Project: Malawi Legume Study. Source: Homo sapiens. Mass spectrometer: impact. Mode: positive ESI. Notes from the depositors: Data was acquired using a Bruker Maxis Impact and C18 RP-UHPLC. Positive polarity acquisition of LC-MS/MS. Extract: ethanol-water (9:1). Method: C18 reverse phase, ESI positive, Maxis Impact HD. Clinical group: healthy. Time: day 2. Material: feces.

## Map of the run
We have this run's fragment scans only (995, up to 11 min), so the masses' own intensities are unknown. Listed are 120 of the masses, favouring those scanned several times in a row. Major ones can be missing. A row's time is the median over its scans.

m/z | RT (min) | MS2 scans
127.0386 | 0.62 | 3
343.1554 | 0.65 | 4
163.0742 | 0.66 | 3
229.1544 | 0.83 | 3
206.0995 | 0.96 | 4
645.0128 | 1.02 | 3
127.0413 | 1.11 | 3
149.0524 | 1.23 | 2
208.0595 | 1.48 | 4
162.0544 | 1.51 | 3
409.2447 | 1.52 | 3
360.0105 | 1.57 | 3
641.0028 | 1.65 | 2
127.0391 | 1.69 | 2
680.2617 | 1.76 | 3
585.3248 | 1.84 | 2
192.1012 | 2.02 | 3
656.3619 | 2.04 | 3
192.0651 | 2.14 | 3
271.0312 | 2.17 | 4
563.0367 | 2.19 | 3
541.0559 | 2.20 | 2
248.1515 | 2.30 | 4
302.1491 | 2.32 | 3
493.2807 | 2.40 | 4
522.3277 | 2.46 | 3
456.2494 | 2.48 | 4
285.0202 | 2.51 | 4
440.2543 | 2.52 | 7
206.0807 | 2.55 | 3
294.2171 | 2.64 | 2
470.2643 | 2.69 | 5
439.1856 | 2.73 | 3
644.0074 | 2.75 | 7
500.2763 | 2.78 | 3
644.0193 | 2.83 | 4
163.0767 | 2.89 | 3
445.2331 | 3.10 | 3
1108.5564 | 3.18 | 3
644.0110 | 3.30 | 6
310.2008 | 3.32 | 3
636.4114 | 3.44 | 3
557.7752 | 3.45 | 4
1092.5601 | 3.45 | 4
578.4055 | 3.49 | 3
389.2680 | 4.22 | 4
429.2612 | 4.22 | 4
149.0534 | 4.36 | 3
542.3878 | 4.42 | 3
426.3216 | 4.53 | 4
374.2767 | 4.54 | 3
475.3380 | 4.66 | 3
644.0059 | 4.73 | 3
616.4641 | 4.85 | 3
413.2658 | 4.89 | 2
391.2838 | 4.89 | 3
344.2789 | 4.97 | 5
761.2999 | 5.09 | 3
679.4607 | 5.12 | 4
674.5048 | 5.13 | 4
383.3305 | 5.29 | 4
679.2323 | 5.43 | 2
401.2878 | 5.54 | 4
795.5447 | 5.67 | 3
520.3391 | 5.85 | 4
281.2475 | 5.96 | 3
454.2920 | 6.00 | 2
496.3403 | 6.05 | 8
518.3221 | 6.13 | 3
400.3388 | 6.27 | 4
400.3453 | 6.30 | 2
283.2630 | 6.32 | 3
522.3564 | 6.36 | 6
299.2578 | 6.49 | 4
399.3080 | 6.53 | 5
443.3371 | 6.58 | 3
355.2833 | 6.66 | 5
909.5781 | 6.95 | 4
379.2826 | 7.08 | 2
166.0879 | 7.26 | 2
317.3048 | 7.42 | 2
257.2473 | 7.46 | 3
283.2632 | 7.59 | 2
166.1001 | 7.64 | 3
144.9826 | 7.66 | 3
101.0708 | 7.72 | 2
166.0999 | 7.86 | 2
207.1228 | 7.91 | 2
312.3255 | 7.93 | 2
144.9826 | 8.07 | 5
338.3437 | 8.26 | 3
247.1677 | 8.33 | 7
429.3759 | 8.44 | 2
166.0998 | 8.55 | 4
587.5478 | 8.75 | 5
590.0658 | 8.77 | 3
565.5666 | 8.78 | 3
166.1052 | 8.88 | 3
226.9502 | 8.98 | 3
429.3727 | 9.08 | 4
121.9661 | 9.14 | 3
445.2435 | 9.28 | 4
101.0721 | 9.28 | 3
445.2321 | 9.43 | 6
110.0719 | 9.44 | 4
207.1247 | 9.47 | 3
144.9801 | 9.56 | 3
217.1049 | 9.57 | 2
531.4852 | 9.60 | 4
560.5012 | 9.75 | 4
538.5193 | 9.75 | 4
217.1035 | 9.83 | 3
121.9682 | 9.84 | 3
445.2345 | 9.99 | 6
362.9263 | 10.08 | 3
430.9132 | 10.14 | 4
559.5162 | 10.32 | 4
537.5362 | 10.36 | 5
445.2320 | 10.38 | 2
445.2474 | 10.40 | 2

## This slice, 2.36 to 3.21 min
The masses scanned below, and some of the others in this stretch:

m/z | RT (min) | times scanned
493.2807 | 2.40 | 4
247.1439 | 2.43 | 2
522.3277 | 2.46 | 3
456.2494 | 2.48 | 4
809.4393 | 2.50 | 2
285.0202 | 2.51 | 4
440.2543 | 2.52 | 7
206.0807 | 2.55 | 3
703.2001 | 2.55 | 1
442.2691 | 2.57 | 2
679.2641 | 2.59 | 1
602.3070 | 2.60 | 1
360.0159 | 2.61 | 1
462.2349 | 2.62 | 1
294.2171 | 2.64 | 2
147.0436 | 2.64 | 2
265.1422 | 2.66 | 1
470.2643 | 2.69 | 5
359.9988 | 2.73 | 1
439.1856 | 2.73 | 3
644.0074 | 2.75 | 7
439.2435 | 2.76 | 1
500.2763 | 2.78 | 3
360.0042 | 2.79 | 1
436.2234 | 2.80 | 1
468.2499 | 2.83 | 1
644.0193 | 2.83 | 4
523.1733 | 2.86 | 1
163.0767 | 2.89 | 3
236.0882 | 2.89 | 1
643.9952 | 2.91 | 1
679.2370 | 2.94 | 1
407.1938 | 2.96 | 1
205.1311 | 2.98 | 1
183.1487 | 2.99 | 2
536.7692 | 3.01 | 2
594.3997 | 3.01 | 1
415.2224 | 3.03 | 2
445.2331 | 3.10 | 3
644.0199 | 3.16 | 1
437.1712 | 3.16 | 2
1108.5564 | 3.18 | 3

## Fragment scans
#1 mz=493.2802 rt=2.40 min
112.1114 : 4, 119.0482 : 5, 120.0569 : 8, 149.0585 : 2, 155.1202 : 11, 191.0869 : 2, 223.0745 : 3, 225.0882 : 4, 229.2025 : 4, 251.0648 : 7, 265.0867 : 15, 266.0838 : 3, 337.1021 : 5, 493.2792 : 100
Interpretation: Tentative composition C28H37N4O4+. A better scan would help confirm this.

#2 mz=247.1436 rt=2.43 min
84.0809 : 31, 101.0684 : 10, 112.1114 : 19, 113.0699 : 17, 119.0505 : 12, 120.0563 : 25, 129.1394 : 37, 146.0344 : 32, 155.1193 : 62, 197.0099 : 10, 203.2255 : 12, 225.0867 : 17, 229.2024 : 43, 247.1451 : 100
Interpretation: Tentative composition C14H19N2O2+. A better scan would help confirm this.

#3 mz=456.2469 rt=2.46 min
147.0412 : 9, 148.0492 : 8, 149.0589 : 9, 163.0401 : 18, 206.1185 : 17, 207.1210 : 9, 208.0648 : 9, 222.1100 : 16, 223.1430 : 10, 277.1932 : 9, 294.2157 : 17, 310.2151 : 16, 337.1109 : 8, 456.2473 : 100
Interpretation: C25H34N3O5+; most likely C25H33N3O5 as [M+H]+. No structure assigned. A better scan would help confirm this. Confidence 0.73.
Candidates for C25H33N3O5 [M+H]+, with the chance of each: NCCCNCCCCN(C(=O)C=Cc1ccc(O)cc1)C(=O)CCc1ccc(O)c(O)c1: 0.05 | O=C(C=Cc1ccc(O)c(O)c1)NCCCCNCCCNC(=O)CCc1ccc(O)cc1 (in silico): 0.05 | O=C(C=Cc1ccc(O)c(O)c1)NCCCNCCCCNC(=O)CCc1ccc(O)cc1 (in silico): 0.04 | not listed: 0.86
Peak assignments: 147.0412: C4H7N2O4+ | 149.0589: C9H9O2+ | 163.0401: C9H7O3+ | 206.1185: C12H16NO2+ | 222.1100: C7H16N3O5+ | 223.1430: C12H19N2O2+ | 456.2473: C25H34N3O5+ precursor

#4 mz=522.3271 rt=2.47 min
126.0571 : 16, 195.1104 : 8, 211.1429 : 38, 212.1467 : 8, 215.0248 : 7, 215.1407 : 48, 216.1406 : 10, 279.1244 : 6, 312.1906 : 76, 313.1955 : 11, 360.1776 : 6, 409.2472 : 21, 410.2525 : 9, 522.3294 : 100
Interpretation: C26H44N5O6+; most likely C26H43N5O6 as [M+H]+. No structure assigned. Confidence 0.88. Class: Polypeptides. A better scan would help confirm this.
Candidates for C26H43N5O6 [M+H]+, with the chance of each: CCC(C)C(N)C(=O)N1CCCC1C(=O)N1CCCC1C(=O)N1CCCC1C(=O)NC(C(=O)O)C(C)C (in silico): 0.07 | CC(C)CC(N)C(=O)N1CCCC1C(=O)N1CCCC1C(=O)N1CCCC1C(=O)NC(C(=O)O)C(C)C (in silico): 0.06 | not listed: 0.87
Peak assignments: 215.1407: C10H19N2O3+ | 312.1906: C15H26N3O4+ | 522.3294: C26H44N5O6+ precursor

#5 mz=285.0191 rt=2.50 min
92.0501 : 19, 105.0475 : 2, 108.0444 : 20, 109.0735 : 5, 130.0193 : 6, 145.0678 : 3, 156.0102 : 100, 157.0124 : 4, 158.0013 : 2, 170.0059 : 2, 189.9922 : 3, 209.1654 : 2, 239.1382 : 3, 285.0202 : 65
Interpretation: [M+H]+ of C10H9ClN4O2S, probably Sulfachloropyridazine, Nc1ccc(S(=O)(=O)Nc2ccc(Cl)nn2)cc1. Confidence 0.87. Class: Benzene and substituted derivatives.
Candidates for C10H9ClN4O2S [M+H]+, with the chance of each: Sulfachloropyridazine, Nc1ccc(S(=O)(=O)Nc2ccc(Cl)nn2)cc1: 0.87 | Sulfaclozine, Nc1ccc(S(=O)(=O)Nc2cncc(Cl)n2)cc1: 0.04 | not listed: 0.09
Peak assignments: 92.0501: C6H6N+ | 108.0444: C6H6NO+ | 285.0202: C10H10ClN4O2S+ precursor

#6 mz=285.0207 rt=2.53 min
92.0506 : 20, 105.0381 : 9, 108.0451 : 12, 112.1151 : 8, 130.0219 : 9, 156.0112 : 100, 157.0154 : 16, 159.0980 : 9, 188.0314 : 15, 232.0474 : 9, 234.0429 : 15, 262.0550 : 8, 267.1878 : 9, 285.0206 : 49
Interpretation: [M+H]+ of C10H9ClN4O2S; best candidate, uncertain: Sulfaclozine, Nc1ccc(S(=O)(=O)Nc2cncc(Cl)n2)cc1. Confidence 0.56. Class: Benzene and substituted derivatives.
Candidates for C10H9ClN4O2S [M+H]+, with the chance of each: Sulfaclozine, Nc1ccc(S(=O)(=O)Nc2cncc(Cl)n2)cc1: 0.56 | Sulfachloropyridazine, Nc1ccc(S(=O)(=O)Nc2ccc(Cl)nn2)cc1: 0.38 | not listed: 0.06
Peak assignments: 92.0506: C6H6N+ | 108.0451: C6H6NO+ | 156.0112: C6H6NO2S+ | 285.0206: C10H10ClN4O2S+ precursor

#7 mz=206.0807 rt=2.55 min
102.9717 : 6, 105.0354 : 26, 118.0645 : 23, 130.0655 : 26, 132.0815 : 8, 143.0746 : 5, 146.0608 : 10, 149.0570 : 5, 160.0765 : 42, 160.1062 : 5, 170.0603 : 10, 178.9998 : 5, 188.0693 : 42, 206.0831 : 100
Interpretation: [M+H]+ of C11H11NO3, probably Indolelactic acid, O=C(O)C(O)Cc1c[nH]c2ccccc12. Confidence 0.85.
Candidates for C11H11NO3 [M+H]+, with the chance of each: Indolelactic acid, O=C(O)C(O)Cc1c[nH]c2ccccc12: 0.85 | not listed: 0.15
Peak assignments: 118.0645: C8H8N+ (C3H4O3 lost) | 130.0655: C9H8N+ indolylmethyl (quinolinium) | 132.0815: C9H10N+ (C2H2O3 lost) | 146.0608: C9H8NO+ (C2H4O2 lost) | 160.0765: C10H10NO+ (CH2O2 lost) | 170.0603: C11H8NO+ (2 H2O lost) | 188.0693: C11H10NO2+ (H2O lost) | 206.0831: C11H12NO3+ precursor

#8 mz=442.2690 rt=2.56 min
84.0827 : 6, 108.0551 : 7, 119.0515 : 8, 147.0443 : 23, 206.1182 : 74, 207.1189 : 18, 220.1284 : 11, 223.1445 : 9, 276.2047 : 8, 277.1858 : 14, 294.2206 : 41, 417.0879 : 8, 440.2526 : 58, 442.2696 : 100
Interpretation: Tentative composition C25H36N3O4+. A better scan would help confirm this. Confidence 0.78.
Peak assignments: 108.0551: C5H6N3+ | 147.0443: C9H7O2+ | 206.1182: C12H16NO2+ | 220.1284: C8H18N3O4+ | 223.1445: C12H19N2O2+ | 294.2206: C21H28N+ | 442.2696: C25H36N3O4+ precursor

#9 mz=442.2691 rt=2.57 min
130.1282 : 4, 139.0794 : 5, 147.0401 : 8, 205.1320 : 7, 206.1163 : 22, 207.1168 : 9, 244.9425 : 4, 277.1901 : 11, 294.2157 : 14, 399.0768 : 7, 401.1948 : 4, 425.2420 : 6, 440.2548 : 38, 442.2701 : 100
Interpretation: Tentative composition C25H36N3O4+. A better scan would help confirm this. Confidence 0.75.
Peak assignments: 147.0401: C4H7N2O4+ | 205.1320: C12H17N2O+ | 206.1163: C12H16NO2+ | 277.1901: C16H25N2O2+ | 294.2157: C16H28N3O2+ | 425.2420: C25H33N2O4+ (NH3 lost) | 442.2701: C25H36N3O4+ precursor

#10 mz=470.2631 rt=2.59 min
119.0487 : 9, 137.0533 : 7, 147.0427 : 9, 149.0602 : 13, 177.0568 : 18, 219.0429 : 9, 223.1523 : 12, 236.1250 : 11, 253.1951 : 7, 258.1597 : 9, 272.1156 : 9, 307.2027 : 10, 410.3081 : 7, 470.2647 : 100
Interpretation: Tentative composition C26H36N3O5+. A better scan would help confirm this. Confidence 0.78.
Peak assignments: 119.0487: C8H7O+ | 149.0602: C9H9O2+ | 236.1250: C8H18N3O5+ | 253.1951: C19H25+ | 258.1597: C15H20N3O+ | 307.2027: C17H27N2O3+ | 470.2647: C26H36N3O5+ precursor

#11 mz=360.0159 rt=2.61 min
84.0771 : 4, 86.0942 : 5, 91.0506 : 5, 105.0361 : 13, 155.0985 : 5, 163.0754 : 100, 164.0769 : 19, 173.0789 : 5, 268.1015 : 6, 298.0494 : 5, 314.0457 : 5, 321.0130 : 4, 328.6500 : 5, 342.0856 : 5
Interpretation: No annotation.

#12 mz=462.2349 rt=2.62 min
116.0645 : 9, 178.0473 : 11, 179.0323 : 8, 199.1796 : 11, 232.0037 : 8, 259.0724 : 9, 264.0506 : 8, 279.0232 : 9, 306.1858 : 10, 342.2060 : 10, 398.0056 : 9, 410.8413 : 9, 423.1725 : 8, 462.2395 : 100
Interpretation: Tentative composition C25H33N3NaO4+. Another ion of the same compound would help confirm this. Confidence 0.87.
Peak assignments: 178.0473: C7H9NNaO3+ | 179.0323: C7H8NaO4+ | 199.1796: C11H23N2O+ | 306.1858: C21H24NO+ | 462.2395: C25H33N3NaO4+ precursor

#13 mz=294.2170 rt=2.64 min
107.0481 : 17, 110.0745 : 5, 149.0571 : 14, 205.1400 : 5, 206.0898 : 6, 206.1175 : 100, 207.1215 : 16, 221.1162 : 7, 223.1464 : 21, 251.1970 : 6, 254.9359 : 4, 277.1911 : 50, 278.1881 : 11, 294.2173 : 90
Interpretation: Tentative composition C16H28N3O2+. A better scan would help confirm this. Confidence 0.71.
Peak assignments: 206.1175: C12H16NO2+ (C4H12N2 lost) | 277.1911: C16H25N2O2+ (NH3 lost) | 278.1881: C15H24N3O2+ (CH4 lost) | 294.2173: C16H28N3O2+ precursor

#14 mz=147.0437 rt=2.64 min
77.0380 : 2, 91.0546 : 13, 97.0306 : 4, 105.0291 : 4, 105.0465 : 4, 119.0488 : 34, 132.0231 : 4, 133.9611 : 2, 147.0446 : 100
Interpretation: Tentative composition C9H7O2+. A better scan would help confirm this. Confidence 0.77.
Peak assignments: 77.0380: C6H5+ (C3H2O2 lost) | 91.0546: C7H7+ (C2O2 lost) | 119.0488: C8H7O+ (CO lost) | 147.0446: C9H7O2+ precursor

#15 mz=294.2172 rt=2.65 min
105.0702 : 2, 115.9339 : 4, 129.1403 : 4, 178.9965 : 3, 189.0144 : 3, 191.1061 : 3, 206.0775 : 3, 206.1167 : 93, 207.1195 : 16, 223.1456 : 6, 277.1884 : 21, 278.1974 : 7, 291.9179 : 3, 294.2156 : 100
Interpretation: Tentative composition C16H28N3O2+. A better scan would help confirm this. Confidence 0.71.
Peak assignments: 206.1167: C12H16NO2+ (C4H12N2 lost) | 223.1456: C12H19N2O2+ (C4H9N lost) | 294.2156: C16H28N3O2+ precursor

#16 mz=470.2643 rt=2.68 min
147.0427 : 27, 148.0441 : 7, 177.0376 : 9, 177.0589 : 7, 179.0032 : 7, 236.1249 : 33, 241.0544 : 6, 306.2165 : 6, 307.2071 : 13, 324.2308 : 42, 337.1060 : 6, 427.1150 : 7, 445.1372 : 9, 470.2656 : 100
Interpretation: C26H36N3O5+; most likely C26H35N3O5 as [M+H]+. No structure assigned. A better scan would help confirm this. Confidence 0.70.
Peak assignments: 236.1249: C8H18N3O5+ | 306.2165: C17H28N3O2+ | 307.2071: C22H27O+ | 470.2656: C26H36N3O5+ precursor

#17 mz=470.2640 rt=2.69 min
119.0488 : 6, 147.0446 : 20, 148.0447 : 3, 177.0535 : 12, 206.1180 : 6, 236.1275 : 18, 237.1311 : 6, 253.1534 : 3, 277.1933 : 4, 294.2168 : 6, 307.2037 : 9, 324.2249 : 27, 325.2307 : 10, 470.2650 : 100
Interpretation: C26H36N3O5+; most likely C26H35N3O5 as [M+H]+. No structure assigned. Confidence 0.94. Class: Cinnamic acids and derivatives.
Peak assignments: 119.0488: C8H7O+ | 147.0446: C9H7O2+ | 206.1180: C12H16NO2+ | 236.1275: C13H18NO3+ | 253.1534: C13H21N2O3+ | 294.2168: C16H28N3O2+ | 470.2650: C26H36N3O5+ precursor

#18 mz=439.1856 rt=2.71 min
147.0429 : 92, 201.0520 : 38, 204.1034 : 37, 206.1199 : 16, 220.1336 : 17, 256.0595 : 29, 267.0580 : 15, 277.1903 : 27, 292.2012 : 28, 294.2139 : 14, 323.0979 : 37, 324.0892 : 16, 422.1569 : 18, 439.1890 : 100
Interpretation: Tentative composition C24H27N2O6+. A better scan would help confirm this. Confidence 0.72.
Peak assignments: 147.0429: C9H7O2+ | 201.0520: C7H9N2O5+ | 204.1034: C12H14NO2+ | 220.1336: C13H18NO2+ | 256.0595: C14H10NO4+ | 422.1569: C24H24NO6+ (NH3 lost) | 439.1890: C24H27N2O6+ precursor

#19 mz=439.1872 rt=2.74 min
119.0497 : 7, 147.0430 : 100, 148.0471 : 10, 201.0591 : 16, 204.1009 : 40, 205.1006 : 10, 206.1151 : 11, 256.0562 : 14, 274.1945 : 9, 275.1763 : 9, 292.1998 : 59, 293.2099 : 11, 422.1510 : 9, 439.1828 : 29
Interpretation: C24H27N2O6+; most likely C24H26N2O6 as [M+H]+. No structure assigned. A better scan would help confirm this. Confidence 0.70.
Peak assignments: 119.0497: C8H7O+ | 147.0430: C9H7O2+ | 204.1009: C12H14NO2+ | 205.1006: C16H13+ | 275.1763: C16H23N2O2+ | 439.1828: C24H27N2O6+ precursor

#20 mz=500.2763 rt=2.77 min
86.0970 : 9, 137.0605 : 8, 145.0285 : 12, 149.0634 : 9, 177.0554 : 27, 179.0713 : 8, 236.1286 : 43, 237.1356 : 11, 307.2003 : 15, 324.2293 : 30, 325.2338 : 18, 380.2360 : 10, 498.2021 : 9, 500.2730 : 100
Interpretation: C27H38N3O6+; most likely C27H37N3O6 as [M+H]+. No structure assigned. Confidence 0.82.
Candidates for C27H37N3O6 [M+H]+, with the chance of each: COc1cc(C=CC(=O)NCCCCNCCCNC(=O)CCc2ccc(O)c(OC)c2)ccc1O (in silico): 0.06 | COc1cc(C=CC(=O)NCCCCNCCCNC(O)C=Cc2ccc(O)c(OC)c2)ccc1O: 0.05 | not listed: 0.89
Peak assignments: 86.0970: C5H12N+ | 137.0605: C8H9O2+ | 145.0285: C9H5O2+ | 177.0554: C10H9O3+ | 179.0713: C10H11O3+ | 236.1286: C13H18NO3+ | 307.2003: C17H27N2O3+ | 324.2293: C17H30N3O3+ | 380.2360: C23H30N3O2+ | 500.2730: C27H38N3O6+ precursor

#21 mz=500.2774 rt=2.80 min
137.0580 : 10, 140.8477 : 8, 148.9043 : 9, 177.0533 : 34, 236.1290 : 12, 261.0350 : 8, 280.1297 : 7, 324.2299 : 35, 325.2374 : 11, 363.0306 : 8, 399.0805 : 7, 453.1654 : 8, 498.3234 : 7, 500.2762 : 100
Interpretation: Ion formula C27H38N3O6+; adduct and structure open. A better scan would help confirm this.

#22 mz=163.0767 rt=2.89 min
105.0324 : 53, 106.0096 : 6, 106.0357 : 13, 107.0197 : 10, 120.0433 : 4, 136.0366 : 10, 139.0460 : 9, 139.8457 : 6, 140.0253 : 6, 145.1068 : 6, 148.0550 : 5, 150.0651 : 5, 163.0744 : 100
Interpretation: Tentative composition C10H11O2+. A better scan would help confirm this.

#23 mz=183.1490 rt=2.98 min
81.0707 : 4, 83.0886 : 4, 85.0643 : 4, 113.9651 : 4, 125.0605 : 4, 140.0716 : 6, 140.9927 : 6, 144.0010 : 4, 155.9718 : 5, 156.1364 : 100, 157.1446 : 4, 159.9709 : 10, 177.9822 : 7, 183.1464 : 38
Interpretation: Ion formula C10H19N2O+; adduct and structure open. A better scan would help confirm this. Much of the strong signal is not assigned to this ion.

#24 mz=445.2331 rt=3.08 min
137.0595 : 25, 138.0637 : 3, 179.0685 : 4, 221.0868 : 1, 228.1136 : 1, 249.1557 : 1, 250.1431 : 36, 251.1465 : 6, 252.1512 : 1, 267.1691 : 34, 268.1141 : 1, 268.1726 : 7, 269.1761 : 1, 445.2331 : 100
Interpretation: [M+H]+ of C24H32N2O6; best candidate, uncertain: JBIR-94, COc1cc(CCC(=O)NCCCCNC(=O)CCc2ccc(O)c(OC)c2)ccc1O. Confidence 0.67. Class: Phenols.
Candidates for C24H32N2O6 [M+H]+, with the chance of each: JBIR-94, COc1cc(CCC(=O)NCCCCNC(=O)CCc2ccc(O)c(OC)c2)ccc1O: 0.67 | not listed: 0.33
Peak assignments: 137.0595: C8H9O2+ | 250.1431: C14H20NO3+ | 267.1691: C14H23N2O3+ | 445.2331: C24H33N2O6+ precursor

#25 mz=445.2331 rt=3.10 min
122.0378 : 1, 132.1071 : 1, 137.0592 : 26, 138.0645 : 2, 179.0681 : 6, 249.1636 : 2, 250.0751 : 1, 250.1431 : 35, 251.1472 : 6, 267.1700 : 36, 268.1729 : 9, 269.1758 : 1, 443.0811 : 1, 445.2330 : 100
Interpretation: [M+H]+ of C24H32N2O6; best candidate, uncertain: JBIR-94, COc1cc(CCC(=O)NCCCCNC(=O)CCc2ccc(O)c(OC)c2)ccc1O. Confidence 0.67. Class: Phenols.
Candidates for C24H32N2O6 [M+H]+, with the chance of each: JBIR-94, COc1cc(CCC(=O)NCCCCNC(=O)CCc2ccc(O)c(OC)c2)ccc1O: 0.67 | not listed: 0.33
Peak assignments: 137.0592: C8H9O2+ | 249.1636: C19H21+ | 250.1431: C14H20NO3+ | 267.1700: C14H23N2O3+ | 445.2330: C24H33N2O6+ precursor

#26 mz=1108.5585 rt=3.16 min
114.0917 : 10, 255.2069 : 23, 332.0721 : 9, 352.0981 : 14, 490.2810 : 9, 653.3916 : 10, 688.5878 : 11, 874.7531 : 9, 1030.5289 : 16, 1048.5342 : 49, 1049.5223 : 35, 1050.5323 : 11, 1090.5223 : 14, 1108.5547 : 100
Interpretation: Tentative composition C52H86NO24+. A better scan would help confirm this. Confidence 0.73.
Peak assignments: 114.0917: C6H12NO+ | 352.0981: C23H14NO3+ | 490.2810: C27H40NO7+ | 653.3916: C35H57O11+ | 688.5878: C43H78NO5+ | 1030.5289: C50H80NO21+ (C2H6O3 lost) | 1048.5342: C50H82NO22+ (C2H4O2 lost) | 1049.5223: C50H81O23+ (C2H5NO lost) | 1108.5547: C52H86NO24+ precursor

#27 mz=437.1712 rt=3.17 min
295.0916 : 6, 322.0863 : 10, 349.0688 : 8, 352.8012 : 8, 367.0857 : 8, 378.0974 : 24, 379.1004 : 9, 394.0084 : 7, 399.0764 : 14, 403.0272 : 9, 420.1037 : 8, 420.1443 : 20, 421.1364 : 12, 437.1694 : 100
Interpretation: Tentative composition C24H25N2O6+.

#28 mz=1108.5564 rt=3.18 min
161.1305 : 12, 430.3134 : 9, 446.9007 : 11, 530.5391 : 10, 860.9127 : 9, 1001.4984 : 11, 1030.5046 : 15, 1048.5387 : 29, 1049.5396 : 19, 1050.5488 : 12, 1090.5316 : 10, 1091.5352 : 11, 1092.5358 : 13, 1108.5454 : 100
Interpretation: Tentative composition C52H86NO24+. A better scan would help confirm this. Confidence 0.73.
Peak assignments: 1001.4984: C49H77O21+ | 1030.5046: C46H80NO24+ (C6H6 lost) | 1048.5387: C50H82NO22+ (C2H4O2 lost) | 1050.5488: C50H84NO22+ (C2H2O2 lost) | 1091.5352: C52H83O24+ (NH3 lost) | 1108.5454: C52H86NO24+ precursor

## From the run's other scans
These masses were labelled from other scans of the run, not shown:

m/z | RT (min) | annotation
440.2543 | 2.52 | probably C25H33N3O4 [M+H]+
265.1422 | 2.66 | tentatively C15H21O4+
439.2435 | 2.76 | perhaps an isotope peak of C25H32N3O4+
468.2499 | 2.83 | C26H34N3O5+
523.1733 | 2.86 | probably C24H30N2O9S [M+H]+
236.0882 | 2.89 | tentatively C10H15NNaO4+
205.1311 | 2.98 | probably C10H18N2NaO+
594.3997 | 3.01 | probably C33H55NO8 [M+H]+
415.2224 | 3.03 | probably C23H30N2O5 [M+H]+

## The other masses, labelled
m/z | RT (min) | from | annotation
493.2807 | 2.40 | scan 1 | tentatively C28H37N4O4+
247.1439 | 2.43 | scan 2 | tentatively C14H19N2O2+
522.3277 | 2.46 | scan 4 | probably C26H43N5O6 [M+H]+
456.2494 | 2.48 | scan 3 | probably C25H33N3O5 [M+H]+
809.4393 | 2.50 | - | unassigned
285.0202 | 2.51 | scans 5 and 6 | likely Sulfachloropyridazine, C10H9ClN4O2S [M+H]+, often an added standard
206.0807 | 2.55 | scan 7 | likely Indolelactic acid, C11H11NO3 [M+H]+
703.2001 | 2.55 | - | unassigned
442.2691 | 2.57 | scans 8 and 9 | tentatively C25H36N3O4+
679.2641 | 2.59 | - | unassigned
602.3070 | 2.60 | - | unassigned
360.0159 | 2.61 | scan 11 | unassigned
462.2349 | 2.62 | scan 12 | tentatively C25H33N3NaO4+
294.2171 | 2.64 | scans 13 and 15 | tentatively C16H28N3O2+
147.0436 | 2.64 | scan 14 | tentatively C9H7O2+
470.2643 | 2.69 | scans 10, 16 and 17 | probably C26H35N3O5 [M+H]+
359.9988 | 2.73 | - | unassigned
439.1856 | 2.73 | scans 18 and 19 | probably C24H26N2O6 [M+H]+
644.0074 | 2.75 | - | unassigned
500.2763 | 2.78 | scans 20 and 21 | probably C27H37N3O6 [M+H]+
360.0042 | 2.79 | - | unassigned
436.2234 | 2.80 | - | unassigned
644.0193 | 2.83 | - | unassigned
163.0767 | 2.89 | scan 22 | tentatively C10H11O2+
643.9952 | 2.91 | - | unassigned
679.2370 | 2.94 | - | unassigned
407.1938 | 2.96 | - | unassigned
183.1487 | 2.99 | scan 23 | probably C10H19N2O+ (the spectrum may be mixed)
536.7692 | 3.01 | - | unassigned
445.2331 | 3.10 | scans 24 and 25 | tentatively JBIR-94, C24H32N2O6 [M+H]+
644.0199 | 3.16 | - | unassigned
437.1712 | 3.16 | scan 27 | tentatively C24H25N2O6+
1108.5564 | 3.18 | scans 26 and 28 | tentatively C52H86NO24+